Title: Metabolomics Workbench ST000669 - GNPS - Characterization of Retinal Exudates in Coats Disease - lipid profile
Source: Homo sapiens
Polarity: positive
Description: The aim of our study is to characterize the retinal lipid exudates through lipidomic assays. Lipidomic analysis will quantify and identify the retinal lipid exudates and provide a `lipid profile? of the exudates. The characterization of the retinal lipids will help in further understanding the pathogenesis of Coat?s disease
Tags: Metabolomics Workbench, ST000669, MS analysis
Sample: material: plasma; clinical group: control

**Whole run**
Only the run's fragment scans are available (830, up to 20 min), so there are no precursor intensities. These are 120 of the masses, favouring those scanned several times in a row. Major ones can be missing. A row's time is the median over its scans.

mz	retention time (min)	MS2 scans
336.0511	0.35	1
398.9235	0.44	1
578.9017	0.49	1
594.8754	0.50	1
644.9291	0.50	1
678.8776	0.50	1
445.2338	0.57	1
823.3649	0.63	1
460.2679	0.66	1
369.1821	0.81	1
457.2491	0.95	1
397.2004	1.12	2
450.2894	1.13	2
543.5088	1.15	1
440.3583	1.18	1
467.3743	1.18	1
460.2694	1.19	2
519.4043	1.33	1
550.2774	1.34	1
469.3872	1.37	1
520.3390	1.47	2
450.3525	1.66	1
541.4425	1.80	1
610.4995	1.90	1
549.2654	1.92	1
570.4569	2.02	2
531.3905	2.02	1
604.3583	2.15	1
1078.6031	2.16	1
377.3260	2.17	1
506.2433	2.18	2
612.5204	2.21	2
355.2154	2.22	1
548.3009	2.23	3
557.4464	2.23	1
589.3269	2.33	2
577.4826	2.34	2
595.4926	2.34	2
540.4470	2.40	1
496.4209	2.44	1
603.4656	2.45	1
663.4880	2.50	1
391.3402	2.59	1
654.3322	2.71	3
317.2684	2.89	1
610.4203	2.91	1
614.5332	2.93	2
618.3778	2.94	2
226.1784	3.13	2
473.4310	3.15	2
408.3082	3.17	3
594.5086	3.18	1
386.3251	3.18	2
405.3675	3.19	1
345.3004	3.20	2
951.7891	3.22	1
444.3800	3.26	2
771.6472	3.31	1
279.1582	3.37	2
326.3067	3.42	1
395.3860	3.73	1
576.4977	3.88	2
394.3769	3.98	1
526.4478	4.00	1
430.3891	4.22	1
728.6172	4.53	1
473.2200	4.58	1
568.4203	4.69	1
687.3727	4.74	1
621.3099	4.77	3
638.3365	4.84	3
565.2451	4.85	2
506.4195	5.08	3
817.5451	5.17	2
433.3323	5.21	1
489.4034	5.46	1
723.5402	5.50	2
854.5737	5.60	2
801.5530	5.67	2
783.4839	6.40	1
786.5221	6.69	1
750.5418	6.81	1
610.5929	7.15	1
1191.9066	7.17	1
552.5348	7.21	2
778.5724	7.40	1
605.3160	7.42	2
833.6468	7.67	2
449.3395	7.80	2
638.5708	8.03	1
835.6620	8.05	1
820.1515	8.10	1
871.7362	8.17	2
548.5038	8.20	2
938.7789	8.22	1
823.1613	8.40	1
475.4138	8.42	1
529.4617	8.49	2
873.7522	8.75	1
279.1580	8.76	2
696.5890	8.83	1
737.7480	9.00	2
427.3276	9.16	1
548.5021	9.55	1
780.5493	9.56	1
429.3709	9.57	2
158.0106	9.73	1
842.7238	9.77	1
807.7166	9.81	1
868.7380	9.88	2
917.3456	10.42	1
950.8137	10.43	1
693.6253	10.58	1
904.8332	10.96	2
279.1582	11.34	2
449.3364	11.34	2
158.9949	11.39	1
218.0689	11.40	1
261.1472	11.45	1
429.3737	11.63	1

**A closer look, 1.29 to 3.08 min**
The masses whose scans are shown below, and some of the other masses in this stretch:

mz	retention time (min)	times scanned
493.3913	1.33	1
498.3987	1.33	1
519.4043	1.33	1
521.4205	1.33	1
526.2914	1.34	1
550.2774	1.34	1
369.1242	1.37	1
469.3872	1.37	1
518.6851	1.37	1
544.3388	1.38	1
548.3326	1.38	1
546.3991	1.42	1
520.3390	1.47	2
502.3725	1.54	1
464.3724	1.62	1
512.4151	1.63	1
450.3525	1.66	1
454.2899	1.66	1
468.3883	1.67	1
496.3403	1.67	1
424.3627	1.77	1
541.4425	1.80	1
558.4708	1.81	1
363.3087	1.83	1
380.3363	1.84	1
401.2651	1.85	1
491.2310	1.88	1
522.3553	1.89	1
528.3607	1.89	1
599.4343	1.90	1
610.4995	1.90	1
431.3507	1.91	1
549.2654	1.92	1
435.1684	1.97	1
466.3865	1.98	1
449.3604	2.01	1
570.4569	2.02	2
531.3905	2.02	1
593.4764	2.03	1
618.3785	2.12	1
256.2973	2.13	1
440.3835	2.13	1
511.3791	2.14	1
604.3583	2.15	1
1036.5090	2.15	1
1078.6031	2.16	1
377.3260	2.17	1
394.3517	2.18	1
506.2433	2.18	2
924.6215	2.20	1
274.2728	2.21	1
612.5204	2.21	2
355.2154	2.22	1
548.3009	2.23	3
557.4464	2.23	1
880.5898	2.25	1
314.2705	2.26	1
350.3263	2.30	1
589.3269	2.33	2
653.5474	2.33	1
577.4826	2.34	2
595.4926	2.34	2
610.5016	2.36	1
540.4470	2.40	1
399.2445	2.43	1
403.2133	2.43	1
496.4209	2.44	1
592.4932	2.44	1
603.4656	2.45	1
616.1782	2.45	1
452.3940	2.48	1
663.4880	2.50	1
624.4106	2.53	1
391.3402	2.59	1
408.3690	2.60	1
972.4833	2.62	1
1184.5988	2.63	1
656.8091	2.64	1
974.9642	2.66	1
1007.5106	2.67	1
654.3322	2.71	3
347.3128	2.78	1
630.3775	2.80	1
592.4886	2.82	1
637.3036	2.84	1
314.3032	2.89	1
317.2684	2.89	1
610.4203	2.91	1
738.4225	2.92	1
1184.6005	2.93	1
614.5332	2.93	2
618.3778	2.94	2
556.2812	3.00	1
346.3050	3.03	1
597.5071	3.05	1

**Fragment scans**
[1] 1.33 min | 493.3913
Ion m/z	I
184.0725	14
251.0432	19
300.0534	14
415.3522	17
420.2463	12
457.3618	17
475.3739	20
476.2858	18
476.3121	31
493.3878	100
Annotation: Not annotated.

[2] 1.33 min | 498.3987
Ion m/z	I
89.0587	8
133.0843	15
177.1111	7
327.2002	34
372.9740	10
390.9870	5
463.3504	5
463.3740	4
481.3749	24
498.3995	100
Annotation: Ion formula probably C25H56NO8+. This spectrum alone may not be enough to confirm it. Estimated probability 0.64.
Candidates for C25H52O8 [M+NH4]+, with the chance of each:
- 0.32 CCCCCCCCCCCOCCOCCOCCOCCOCCOCCOCCO
- 0.68 other
Peak assignments:
- m/z 89.0587 C4H9O2+
- m/z 177.1111 C8H17O4+
- m/z 327.2002 C14H31O8+
- m/z 481.3749 C25H53O8+
- m/z 498.3995 C25H56NO8+ (precursor)

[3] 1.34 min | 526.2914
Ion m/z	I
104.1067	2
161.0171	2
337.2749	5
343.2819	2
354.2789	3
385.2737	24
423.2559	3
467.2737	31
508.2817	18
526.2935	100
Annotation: LPE 22:6, C27H44NO7P, [M+H]+; lysophosphatidylethanolamine by its class-specific fragments. The chain is known only by its carbons and double bonds.
Peak assignments:
- m/z 337.2749 C21H37O3+
- m/z 343.2819 C20H39O4+
- m/z 385.2737 C25H37O3+
- m/z 508.2817 C27H43NO6P+
- m/z 526.2935 C27H45NO7P+ (precursor)

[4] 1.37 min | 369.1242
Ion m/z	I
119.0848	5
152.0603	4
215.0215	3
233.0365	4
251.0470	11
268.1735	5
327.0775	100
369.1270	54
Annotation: [M+H]+ of C21H21O4P; a weak lead is diphenyl (4-propan-2-ylphenyl) phosphate, CC(C)c1ccc(OP(=O)(Oc2ccccc2)Oc2ccccc2)cc1 or something close to it. Estimated probability 0.50. Likely class: Organic phosphoric acids and derivatives.
Peak assignments:
- m/z 119.0848 C9H11+
- m/z 233.0365 C12H10O3P+
- m/z 251.0470 C12H12O4P+
- m/z 327.0775 C18H16O4P+
- m/z 369.1270 C21H22O4P+ (precursor)

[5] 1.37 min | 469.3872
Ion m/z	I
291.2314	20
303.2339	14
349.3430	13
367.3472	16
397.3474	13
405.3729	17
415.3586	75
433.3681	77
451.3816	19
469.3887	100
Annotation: Tentative formulas, best first: C28H53O5+, score 0.53. The first would be C28H52O5 as [M+H]+. Under C28H53O5+: fragments: 433.3681 C28H49O3+, 415.3586 C28H47O2+, 405.3729 C27H49O2+, 397.3474 C28H45O+. Losses from the precursor: 2 H2O to 433.3681, CH2O2 + H2O to 405.3729.

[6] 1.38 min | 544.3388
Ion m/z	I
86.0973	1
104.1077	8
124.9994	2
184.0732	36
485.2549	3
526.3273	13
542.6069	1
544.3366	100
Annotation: LPC 20:4, C28H50NO7P, [M+H]+; lysophosphatidylcholine by its class-specific fragments. The chain is known only by its carbons and double bonds.
Peak assignments:
- m/z 104.1077 C5H14NO+
- m/z 124.9994 C2H6O4P+
- m/z 184.0732 C5H15NO4P+
- m/z 526.3273 C28H49NO6P+
- m/z 544.3366 C28H51NO7P+ (precursor)

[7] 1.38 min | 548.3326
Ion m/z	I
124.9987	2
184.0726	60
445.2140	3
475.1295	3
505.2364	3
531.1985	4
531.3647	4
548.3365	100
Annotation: Ion formula probably C27H51NO8P+. Estimated probability 0.82.
Peak assignments:
- m/z 184.0726 C5H15NO4P+
- m/z 548.3365 C27H51NO8P+ (precursor)

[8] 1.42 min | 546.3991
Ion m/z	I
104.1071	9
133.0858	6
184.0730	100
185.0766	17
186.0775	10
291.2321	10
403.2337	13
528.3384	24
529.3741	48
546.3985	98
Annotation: Losses from the precursor: NH3 to 529.3741. Small ions: 104.1071 C5H14NO+.

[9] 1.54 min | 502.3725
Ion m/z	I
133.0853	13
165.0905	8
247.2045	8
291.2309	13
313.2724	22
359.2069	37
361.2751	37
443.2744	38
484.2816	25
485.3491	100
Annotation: Ion formula probably C27H52NO7+. Estimated probability 0.52.
Candidates for C27H48O7 [M+NH4]+, with the chance of each:
- 0.38 CCCCCCCCCc1ccc(OCCOCCOCCOCCOCCOCCO)cc1
- 0.62 other
Peak assignments:
- m/z 165.0905 C10H13O2+
- m/z 247.2045 C17H27O+
- m/z 313.2724 C19H37O3+
- m/z 359.2069 C18H31O7+
- m/z 485.3491 C27H49O7+

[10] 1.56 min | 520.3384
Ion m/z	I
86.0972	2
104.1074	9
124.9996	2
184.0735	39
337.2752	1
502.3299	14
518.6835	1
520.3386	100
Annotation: Fragments are those of a lysophosphatidylcholine. Mass fits LPC 18:2, C26H50NO7P, as [M+H]+. The chain is known only by its carbons and double bonds.
Peak assignments:
- m/z 86.0972 C5H12N+
- m/z 104.1074 C5H14NO+
- m/z 124.9996 C2H6O4P+
- m/z 184.0735 C5H15NO4P+
- m/z 502.3299 C26H49NO6P+
- m/z 520.3386 C26H51NO7P+ (precursor)

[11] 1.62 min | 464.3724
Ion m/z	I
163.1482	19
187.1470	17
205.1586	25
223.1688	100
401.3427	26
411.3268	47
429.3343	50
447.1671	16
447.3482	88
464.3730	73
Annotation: Ion formula probably C28H50NO4+. Estimated probability 0.81.
Peak assignments:
- m/z 163.1482 C12H19+
- m/z 187.1470 C14H19+
- m/z 205.1586 C14H21O+
- m/z 223.1688 C14H23O2+
- m/z 401.3427 C27H45O2+
- m/z 411.3268 C28H43O2+
- m/z 429.3343 C28H45O3+
- m/z 447.3482 C28H47O4+
- m/z 464.3730 C28H50NO4+ (precursor)

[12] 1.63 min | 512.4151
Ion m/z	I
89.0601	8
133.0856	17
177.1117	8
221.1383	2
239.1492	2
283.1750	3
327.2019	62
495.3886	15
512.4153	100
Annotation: Ion C26H58NO8+, likely [M+NH4]+ of C26H54O8; structure open. Estimated probability 0.97. Likely class: Organooxygen compounds.
Candidates for C26H54O8 [M+NH4]+, with the chance of each:
- 0.18 Dodecylheptaglycol, CCCCCCCCCCCCOCCOCCOCCOCCOCCOCCOCCO
- 0.07 CCCCCCCCCCC(C)OCCOCCOCCOCCOCCOCCOCCO (in silico)
- 0.06 CCCCCCCC(CCCC)OCCOCCOCCOCCOCCOCCOCCO
- 0.69 other
Peak assignments:
- m/z 89.0601 C4H9O2+
- m/z 133.0856 C6H13O3+
- m/z 177.1117 C8H17O4+
- m/z 283.1750 C12H27O7+
- m/z 327.2019 C14H31O8+
- m/z 495.3886 C26H55O8+
- m/z 512.4153 C26H58NO8+ (precursor)

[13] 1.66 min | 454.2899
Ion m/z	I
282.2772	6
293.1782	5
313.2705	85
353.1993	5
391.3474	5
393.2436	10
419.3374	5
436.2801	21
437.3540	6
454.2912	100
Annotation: [M+H]+ of LPE 16:0, C21H44NO7P (rule-based lipid annotation).
Peak assignments:
- m/z 282.2772 C18H36NO+
- m/z 436.2801 C21H43NO6P+
- m/z 454.2912 C21H45NO7P+ (precursor)

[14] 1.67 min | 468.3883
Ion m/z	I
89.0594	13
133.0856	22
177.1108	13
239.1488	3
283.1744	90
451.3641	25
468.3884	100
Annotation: Ion C24H54NO7+, likely [M+NH4]+ of C24H50O7; structure open. Estimated probability 0.98.
Candidates for C24H50O7 [M+NH4]+, with the chance of each:
- 0.45 Hexaethylene glycol monododecyl ether, CCCCCCCCCCCCOCCOCCOCCOCCOCCOCCO
- 0.04 CCCCCCCCCCC(C)OCCOCCOCCOCCOCCOCCO (in silico)
- 0.03 CCCCCCCC(CCCC)OCCOCCOCCOCCOCCOCCO
- 0.48 other
Peak assignments:
- m/z 283.1744 C12H27O7+
- m/z 451.3641 C24H51O7+
- m/z 468.3884 C24H54NO7+ (precursor)

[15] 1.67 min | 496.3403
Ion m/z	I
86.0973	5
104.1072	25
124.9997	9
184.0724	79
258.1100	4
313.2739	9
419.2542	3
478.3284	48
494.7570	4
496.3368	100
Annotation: [M+H]+ of LPC 16:0, C24H50NO7P (rule-based lipid annotation). The spectrum gives chain length, not branching or attachment site.
Peak assignments:
- m/z 86.0973 C5H12N+
- m/z 104.1072 C5H14NO+
- m/z 124.9997 C2H6O4P+
- m/z 184.0724 C5H15NO4P+
- m/z 258.1100 C8H21NO6P+
- m/z 313.2739 C19H37O3+
- m/z 419.2542 C21H40O6P+
- m/z 478.3284 C24H49NO6P+
- m/z 496.3368 C24H51NO7P+ (precursor)

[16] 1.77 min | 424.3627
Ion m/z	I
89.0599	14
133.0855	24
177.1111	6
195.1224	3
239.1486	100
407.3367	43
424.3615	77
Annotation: [M+NH4]+ of C22H46O6; probably Laureth-5, CCCCCCCCCCCCOCCOCCOCCOCCOCCO or a near isomer. Estimated probability 0.78. Likely class: Organooxygen compounds.
Peak assignments:
- m/z 239.1486 C10H23O6+
- m/z 407.3367 C22H47O6+
- m/z 424.3615 C22H50NO6+ (precursor)

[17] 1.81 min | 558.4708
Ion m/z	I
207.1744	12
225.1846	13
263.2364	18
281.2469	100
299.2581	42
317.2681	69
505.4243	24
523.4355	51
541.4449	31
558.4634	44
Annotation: Ion formula probably C32H64NO6+. Estimated probability 0.89.
Peak assignments:
- m/z 207.1744 C14H23O+
- m/z 225.1846 C14H25O2+
- m/z 263.2364 C18H31O+
- m/z 281.2469 C18H33O2+
- m/z 299.2581 C18H35O3+
- m/z 317.2681 C18H37O4+
- m/z 505.4243 C32H57O4+
- m/z 523.4355 C32H59O5+
- m/z 541.4449 C32H61O6+

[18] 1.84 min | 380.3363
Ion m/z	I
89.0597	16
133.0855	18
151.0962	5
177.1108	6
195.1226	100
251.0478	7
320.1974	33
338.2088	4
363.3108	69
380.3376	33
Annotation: [M+NH4]+ of C20H42O5; probably 3,6,9,12-Tetraoxatetracosan-1-ol, CCCCCCCCCCCCOCCOCCOCCOCCO or a near isomer. Estimated probability 0.76. Likely class: Organooxygen compounds.
Peak assignments:
- m/z 151.0962 C6H15O4+
- m/z 195.1226 C8H19O5+
- m/z 363.3108 C20H43O5+
- m/z 380.3376 C20H46NO5+ (precursor)

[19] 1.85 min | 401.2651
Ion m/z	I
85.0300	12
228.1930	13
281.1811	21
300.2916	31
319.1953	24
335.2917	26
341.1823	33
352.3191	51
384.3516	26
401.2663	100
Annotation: Appears at about the same time as scan 18, and the two masses fit one molecule, C20H42O5, as [M+NH4]+ there and [M+K]+ here. So this ion is probably C20H42KO5+.

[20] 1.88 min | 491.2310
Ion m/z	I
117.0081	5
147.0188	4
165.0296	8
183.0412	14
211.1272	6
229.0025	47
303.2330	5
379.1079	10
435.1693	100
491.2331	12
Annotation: Ion formula probably C23H41O7P2+. Estimated probability 0.59.
Peak assignments:
- m/z 229.0025 C5H11O6P2+
- m/z 303.2330 C20H31O2+
- m/z 379.1079 C15H25O7P2+
- m/z 435.1693 C19H33O7P2+
- m/z 491.2331 C23H41O7P2+ (precursor)

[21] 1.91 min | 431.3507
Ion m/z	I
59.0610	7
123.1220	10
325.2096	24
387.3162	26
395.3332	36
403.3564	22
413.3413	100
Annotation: Ion formula probably C28H47O3+. Estimated probability 0.83.
Peak assignments:
- m/z 395.3332 C28H43O+
- m/z 403.3564 C27H47O2+
- m/z 413.3413 C28H45O2+

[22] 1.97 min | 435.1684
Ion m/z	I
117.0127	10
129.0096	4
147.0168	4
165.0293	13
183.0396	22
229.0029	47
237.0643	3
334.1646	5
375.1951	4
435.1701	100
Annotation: Ion C19H33O7P2+, likely [M+H]+ of C19H32O7P2; structure open. A better scan would help confirm this. Estimated probability 0.72.
Candidates for C19H32O7P2 [M+H]+, with the chance of each:
- 0.13 CC(C)(C)c1ccc(OP2OCC(CO)(COP(O)O)CO2)c(C(C)(C)C)c1 (in silico)
- 0.87 other
Peak assignments:
- m/z 229.0029 C5H11O6P2+
- m/z 237.0643 C5H19O6P2+
- m/z 435.1701 C19H33O7P2+ (precursor)

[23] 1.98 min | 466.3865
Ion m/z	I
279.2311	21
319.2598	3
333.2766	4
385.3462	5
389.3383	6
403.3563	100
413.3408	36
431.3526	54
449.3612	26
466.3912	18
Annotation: A weak lead: FA 28:4;O2, C28H48O4, [M+NH4]+. A better scan would help confirm this. Estimated probability 0.52.
Peak assignments:
- m/z 279.2311 C18H31O2+
- m/z 333.2766 C22H37O2+
- m/z 385.3462 C27H45O+
- m/z 403.3563 C27H47O2+
- m/z 413.3408 C28H45O2+
- m/z 431.3526 C28H47O3+
- m/z 449.3612 C28H49O4+
- m/z 466.3912 C28H52NO4+ (precursor)

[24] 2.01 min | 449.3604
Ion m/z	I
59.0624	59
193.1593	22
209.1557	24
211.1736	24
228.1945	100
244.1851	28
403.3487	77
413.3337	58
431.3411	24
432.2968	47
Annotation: Appears at about the same time as scan 23, and together they fit one molecule, C28H48O4, as [M+NH4]+ there and [M+H]+ here. Without that clue: Not annotated.

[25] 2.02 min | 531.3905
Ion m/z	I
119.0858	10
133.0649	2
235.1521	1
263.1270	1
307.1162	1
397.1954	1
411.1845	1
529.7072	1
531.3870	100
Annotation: Ion formula probably C27H56NaO8+. Another ion of the same compound would help confirm this. Estimated probability 0.73.
Peak assignments:
- m/z 119.0858 C9H11+
- m/z 133.0649 C9H9O+
- m/z 531.3870 C27H56NaO8+ (precursor)

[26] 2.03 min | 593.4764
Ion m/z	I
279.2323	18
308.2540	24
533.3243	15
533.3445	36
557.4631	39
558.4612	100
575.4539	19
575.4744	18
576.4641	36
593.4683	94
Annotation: Ion formula probably C36H65O6+.

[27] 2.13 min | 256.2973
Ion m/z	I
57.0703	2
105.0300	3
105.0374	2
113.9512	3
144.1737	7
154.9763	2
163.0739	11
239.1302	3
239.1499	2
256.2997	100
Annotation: Small ions: 144.1737 C9H22N+.

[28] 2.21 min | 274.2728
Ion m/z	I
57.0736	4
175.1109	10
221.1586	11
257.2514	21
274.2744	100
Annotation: Ion formula probably C16H36NO2+.

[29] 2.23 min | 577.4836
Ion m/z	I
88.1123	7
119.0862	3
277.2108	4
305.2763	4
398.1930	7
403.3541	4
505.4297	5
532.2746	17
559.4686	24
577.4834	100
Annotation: Ion formula probably C36H65O5+.

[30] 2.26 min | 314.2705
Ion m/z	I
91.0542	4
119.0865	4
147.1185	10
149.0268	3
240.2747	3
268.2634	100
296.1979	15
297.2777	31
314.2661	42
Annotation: Ion C18H36NO3+, likely [M+H]+ of C18H35NO3; structure open. Estimated probability 0.81.
Peak assignments:
- m/z 119.0865 C9H11+
- m/z 268.2634 C17H34NO+
- m/z 314.2661 C18H36NO3+ (precursor)

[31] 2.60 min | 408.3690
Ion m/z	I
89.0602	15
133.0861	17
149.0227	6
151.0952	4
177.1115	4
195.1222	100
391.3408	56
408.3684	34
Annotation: [M+NH4]+ of C22H46O5; a weak lead is 2-[2-[2-(2-tetradecoxyethoxy)ethoxy]ethoxy]ethanol, CCCCCCCCCCCCCCOCCOCCOCCOCCO or something close to it. Estimated probability 0.51. Likely class: Organooxygen compounds.
Peak assignments:
- m/z 195.1222 C8H19O5+
- m/z 391.3408 C22H47O5+
- m/z 408.3684 C22H50NO5+ (precursor)

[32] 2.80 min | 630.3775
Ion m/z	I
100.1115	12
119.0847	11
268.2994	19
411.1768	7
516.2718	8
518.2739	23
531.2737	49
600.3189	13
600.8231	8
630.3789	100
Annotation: Small ions: 119.0847 C9H11+, 100.1115 C6H14N+.

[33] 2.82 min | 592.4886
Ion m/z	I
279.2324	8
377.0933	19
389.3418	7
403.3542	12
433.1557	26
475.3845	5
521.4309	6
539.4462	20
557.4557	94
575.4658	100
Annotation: Ion C36H66NO5+, likely [M+NH4]+ of C36H62O5; structure open. Estimated probability 0.83.
Peak assignments:
- m/z 279.2324 C18H31O2+
- m/z 389.3418 C26H45O2+
- m/z 403.3542 C27H47O2+
- m/z 539.4462 C36H59O3+
- m/z 557.4557 C36H61O4+
- m/z 575.4658 C36H63O5+

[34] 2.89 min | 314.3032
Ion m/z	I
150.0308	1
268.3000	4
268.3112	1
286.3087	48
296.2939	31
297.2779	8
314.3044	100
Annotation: [M+H]+ of C19H39NO2; a weak lead is Heptadecanoyl Ethanolamide, CCCCCCCCCCCCCCCCC(=O)NCCO or something close to it. Estimated probability 0.63.
Peak assignments:
- m/z 268.3000 C18H38N+
- m/z 286.3087 C18H40NO+
- m/z 296.2939 C19H38NO+
- m/z 297.2779 C19H37O2+
- m/z 314.3044 C19H40NO2+ (precursor)

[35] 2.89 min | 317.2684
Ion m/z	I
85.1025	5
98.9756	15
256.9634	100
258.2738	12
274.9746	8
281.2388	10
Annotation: Ion C18H37O4+, likely [M+H]+ of C18H36O4; structure open. Some main peaks are unassigned, so the spectrum may be mixed.

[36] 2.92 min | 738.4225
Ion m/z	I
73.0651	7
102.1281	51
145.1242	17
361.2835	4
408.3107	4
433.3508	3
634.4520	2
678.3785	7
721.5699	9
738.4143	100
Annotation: Small ions: 102.1281 C6H16N+, 73.0651 C4H9O+.

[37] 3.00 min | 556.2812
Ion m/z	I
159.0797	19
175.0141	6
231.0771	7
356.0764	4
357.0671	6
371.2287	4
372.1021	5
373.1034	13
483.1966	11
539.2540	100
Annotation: Tentative formulas, best first: C31H37F3N3O3+, score 0.13. Losses from the precursor: NH3 to 539.2540.

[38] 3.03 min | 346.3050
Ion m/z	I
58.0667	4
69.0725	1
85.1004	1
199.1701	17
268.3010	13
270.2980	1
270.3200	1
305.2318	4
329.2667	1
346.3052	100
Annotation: Tentative formulas, best first: C18H40N3O3+, score 0.49. Small ions: 85.1004 C6H13+.

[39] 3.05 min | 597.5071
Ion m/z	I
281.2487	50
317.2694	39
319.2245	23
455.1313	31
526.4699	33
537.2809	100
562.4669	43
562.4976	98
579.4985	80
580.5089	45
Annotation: Ion formula C36H69O6+; adduct and structure open. Another ion of the same compound would help confirm this. Estimated probability 0.93.
Peak assignments:
- m/z 281.2487 C18H33O2+
- m/z 317.2694 C18H37O4+
- m/z 319.2245 C20H31O3+
- m/z 562.4976 C36H66O4+•
- m/z 579.4985 C36H67O5+

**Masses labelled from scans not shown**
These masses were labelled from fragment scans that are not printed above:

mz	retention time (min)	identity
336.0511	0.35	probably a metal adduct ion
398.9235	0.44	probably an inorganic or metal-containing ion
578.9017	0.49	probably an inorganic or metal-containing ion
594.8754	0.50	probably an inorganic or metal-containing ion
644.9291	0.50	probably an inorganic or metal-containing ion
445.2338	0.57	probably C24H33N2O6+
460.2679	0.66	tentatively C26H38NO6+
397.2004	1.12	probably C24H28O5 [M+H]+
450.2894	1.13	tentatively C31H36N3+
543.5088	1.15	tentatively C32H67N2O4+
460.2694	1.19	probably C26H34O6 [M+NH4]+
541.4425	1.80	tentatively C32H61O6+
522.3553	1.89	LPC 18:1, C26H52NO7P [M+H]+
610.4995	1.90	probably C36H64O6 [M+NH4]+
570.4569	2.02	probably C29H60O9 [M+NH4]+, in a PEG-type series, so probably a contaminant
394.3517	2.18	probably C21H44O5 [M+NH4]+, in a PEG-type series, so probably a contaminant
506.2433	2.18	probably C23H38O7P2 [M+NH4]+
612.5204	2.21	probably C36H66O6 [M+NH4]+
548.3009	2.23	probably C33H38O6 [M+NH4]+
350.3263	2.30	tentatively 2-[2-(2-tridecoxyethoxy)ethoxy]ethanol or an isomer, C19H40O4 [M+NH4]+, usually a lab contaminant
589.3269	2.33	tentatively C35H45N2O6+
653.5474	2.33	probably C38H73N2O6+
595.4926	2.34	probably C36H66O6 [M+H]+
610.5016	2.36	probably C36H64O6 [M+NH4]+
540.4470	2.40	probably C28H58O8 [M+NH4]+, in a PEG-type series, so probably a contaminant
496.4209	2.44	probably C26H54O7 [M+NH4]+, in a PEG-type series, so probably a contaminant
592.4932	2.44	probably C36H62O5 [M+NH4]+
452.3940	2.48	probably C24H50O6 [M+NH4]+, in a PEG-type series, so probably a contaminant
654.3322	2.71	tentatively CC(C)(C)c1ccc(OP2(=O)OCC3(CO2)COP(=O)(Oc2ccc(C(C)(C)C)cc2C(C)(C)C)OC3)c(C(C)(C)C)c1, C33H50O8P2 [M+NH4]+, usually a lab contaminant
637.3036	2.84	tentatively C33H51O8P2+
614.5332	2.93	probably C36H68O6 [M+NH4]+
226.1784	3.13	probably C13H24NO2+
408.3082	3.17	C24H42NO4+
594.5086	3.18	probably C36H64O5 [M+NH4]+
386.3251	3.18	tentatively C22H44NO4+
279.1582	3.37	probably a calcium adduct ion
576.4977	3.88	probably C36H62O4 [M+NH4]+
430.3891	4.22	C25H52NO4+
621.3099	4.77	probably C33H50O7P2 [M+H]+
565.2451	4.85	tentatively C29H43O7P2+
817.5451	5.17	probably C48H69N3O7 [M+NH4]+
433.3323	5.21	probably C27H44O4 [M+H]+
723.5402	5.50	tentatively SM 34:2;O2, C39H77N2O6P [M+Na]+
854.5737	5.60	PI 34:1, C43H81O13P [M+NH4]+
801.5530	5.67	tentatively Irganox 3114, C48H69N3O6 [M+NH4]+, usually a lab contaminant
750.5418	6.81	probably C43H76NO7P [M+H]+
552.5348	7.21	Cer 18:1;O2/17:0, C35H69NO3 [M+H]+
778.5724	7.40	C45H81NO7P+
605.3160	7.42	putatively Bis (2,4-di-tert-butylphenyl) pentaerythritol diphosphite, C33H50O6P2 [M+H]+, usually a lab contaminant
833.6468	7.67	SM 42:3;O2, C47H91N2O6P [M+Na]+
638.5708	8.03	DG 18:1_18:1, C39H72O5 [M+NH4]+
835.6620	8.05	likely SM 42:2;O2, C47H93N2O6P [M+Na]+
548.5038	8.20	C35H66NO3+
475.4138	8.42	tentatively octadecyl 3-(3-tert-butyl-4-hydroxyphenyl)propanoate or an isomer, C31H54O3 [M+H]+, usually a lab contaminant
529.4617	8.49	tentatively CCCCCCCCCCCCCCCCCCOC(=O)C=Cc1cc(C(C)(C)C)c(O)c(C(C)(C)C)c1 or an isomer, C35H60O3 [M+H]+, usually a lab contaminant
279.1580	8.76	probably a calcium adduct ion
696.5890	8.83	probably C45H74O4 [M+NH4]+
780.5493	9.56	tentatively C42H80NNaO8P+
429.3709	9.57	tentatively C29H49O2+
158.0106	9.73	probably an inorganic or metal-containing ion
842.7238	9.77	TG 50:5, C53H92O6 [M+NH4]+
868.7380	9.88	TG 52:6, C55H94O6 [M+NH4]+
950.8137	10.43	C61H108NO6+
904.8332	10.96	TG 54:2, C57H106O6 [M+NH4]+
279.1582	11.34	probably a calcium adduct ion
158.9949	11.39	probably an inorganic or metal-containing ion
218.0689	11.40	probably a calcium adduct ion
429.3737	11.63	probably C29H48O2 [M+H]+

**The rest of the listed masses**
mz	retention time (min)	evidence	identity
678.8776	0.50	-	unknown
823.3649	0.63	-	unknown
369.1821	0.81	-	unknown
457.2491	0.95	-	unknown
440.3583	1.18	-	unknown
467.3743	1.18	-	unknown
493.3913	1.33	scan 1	unknown
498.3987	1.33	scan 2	tentatively C25H56NO8+
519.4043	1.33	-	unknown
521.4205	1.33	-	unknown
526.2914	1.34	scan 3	LPE 22:6, C27H44NO7P [M+H]+
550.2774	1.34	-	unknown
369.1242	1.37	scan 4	tentatively diphenyl (4-propan-2-ylphenyl) phosphate or an isomer, C21H21O4P [M+H]+, usually a lab contaminant
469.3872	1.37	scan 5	unknown
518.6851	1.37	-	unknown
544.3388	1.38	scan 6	LPC 20:4, C28H50NO7P [M+H]+
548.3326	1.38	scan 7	tentatively C27H51NO8P+
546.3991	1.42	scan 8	unknown
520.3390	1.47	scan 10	LPC 18:2, C26H50NO7P [M+H]+
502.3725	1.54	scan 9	tentatively C27H52NO7+
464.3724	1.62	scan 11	tentatively C28H50NO4+
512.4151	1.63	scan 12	probably C26H54O8 [M+NH4]+, in a PEG-type series, so probably a contaminant
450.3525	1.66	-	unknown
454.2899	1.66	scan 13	LPE 16:0, C21H44NO7P [M+H]+
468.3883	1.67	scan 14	probably C24H50O7 [M+NH4]+, in a PEG-type series, so probably a contaminant
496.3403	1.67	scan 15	LPC 16:0, C24H50NO7P [M+H]+
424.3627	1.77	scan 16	likely Laureth-5 or an isomer, C22H46O6 [M+NH4]+, usually a lab contaminant
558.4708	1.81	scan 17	tentatively C32H64NO6+
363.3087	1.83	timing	probably [M+H]+ of the molecule that gives 380.3363 (likely 3,6,9,12-Tetraoxatetracosan-1-ol or an isomer), usually a lab contaminant
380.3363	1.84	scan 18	likely 3,6,9,12-Tetraoxatetracosan-1-ol or an isomer, C20H42O5 [M+NH4]+, usually a lab contaminant
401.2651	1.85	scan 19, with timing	probably [M+K]+ of the molecule that gives 380.3363 (likely 3,6,9,12-Tetraoxatetracosan-1-ol or an isomer), usually a lab contaminant
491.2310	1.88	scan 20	tentatively C23H41O7P2+
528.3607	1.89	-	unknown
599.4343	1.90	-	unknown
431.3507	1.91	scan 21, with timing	probably [M+H-H2O]+ of the molecule that gives 466.3865 (tentatively FA 28:4;O2)
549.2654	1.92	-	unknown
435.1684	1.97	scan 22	probably C19H32O7P2 [M+H]+
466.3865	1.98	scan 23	tentatively FA 28:4;O2, C28H48O4 [M+NH4]+
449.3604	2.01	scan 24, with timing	probably [M+H]+ of the molecule that gives 466.3865 (tentatively FA 28:4;O2)
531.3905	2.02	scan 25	tentatively C27H56NaO8+
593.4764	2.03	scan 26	tentatively C36H65O6+
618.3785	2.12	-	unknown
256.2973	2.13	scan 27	unknown
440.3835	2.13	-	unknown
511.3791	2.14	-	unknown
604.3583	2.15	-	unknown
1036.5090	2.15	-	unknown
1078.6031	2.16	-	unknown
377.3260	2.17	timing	probably [M+H]+ of the molecule that gives 394.3517 (C21H44O5), in a PEG-type series, so probably a contaminant
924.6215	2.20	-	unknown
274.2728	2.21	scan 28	tentatively C16H36NO2+
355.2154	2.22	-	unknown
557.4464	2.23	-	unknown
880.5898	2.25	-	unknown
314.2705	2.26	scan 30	probably C18H35NO3 [M+H]+
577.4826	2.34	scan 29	tentatively C36H65O5+
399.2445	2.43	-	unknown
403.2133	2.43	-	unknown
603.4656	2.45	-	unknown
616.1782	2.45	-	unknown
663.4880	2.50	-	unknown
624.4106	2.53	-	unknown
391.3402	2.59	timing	probably [M+H]+ of the molecule that gives 408.3690 (C22H46O5), usually a lab contaminant
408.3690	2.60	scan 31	tentatively 2-[2-[2-(2-tetradecoxyethoxy)ethoxy]ethoxy]ethanol or an isomer, C22H46O5 [M+NH4]+, usually a lab contaminant
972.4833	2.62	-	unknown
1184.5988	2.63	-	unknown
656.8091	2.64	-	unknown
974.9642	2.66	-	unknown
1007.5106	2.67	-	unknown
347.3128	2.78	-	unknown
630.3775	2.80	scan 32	unknown
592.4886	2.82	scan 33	probably C36H62O5 [M+NH4]+
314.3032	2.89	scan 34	tentatively Heptadecanoyl Ethanolamide or an isomer, C19H39NO2 [M+H]+
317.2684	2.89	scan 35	probably C18H36O4 [M+H]+ (the spectrum may be mixed)
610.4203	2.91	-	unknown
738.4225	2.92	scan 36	unknown
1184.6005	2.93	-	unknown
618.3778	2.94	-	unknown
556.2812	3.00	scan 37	unknown
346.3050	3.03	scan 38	unknown
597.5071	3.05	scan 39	probably C36H69O6+
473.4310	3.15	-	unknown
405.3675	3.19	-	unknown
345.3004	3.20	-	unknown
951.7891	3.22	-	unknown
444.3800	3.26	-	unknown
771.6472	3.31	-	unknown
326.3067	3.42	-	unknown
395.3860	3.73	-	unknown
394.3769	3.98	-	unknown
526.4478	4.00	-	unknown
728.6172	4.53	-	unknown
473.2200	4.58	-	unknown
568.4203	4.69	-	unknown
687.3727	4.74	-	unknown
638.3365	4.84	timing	probably [M+NH4]+ of the molecule that gives 621.3099 (C33H50O7P2)
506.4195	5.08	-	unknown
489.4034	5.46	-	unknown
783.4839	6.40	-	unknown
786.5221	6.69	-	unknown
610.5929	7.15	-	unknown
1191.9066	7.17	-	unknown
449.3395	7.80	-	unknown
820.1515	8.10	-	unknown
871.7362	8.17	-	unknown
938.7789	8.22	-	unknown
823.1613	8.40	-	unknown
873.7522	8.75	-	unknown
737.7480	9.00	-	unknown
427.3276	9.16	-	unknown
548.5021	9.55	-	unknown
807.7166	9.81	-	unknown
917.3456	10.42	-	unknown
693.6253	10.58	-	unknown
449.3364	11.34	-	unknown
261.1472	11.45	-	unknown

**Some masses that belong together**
- At 1.84 min, 3 masses probably come from one molecule, likely 3,6,9,12-Tetraoxatetracosan-1-ol or an isomer (C20H42O5), usually a lab contaminant: 380.3363 [M+NH4]+, 363.3087 [M+H]+ and 401.2651 [M+K]+.
- At 1.98 min, 3 masses probably come from one molecule, tentatively FA 28:4;O2 (C28H48O4): 466.3865 [M+NH4]+, 449.3604 [M+H]+ and 431.3507 [M+H-H2O]+.
- At 2.18 min, 2 masses probably come from one molecule, C21H44O5, in a PEG-type series, so probably a contaminant: 394.3517 [M+NH4]+ and 377.3260 [M+H]+.
- At 2.60 min, 2 masses probably come from one molecule, tentatively 2-[2-[2-(2-tetradecoxyethoxy)ethoxy]ethoxy]ethanol or an isomer (C22H46O5), usually a lab contaminant: 408.3690 [M+NH4]+ and 391.3402 [M+H]+.
- At 4.77 min, 2 masses probably come from one molecule, C33H50O7P2: 621.3099 [M+H]+ and 638.3365 [M+NH4]+.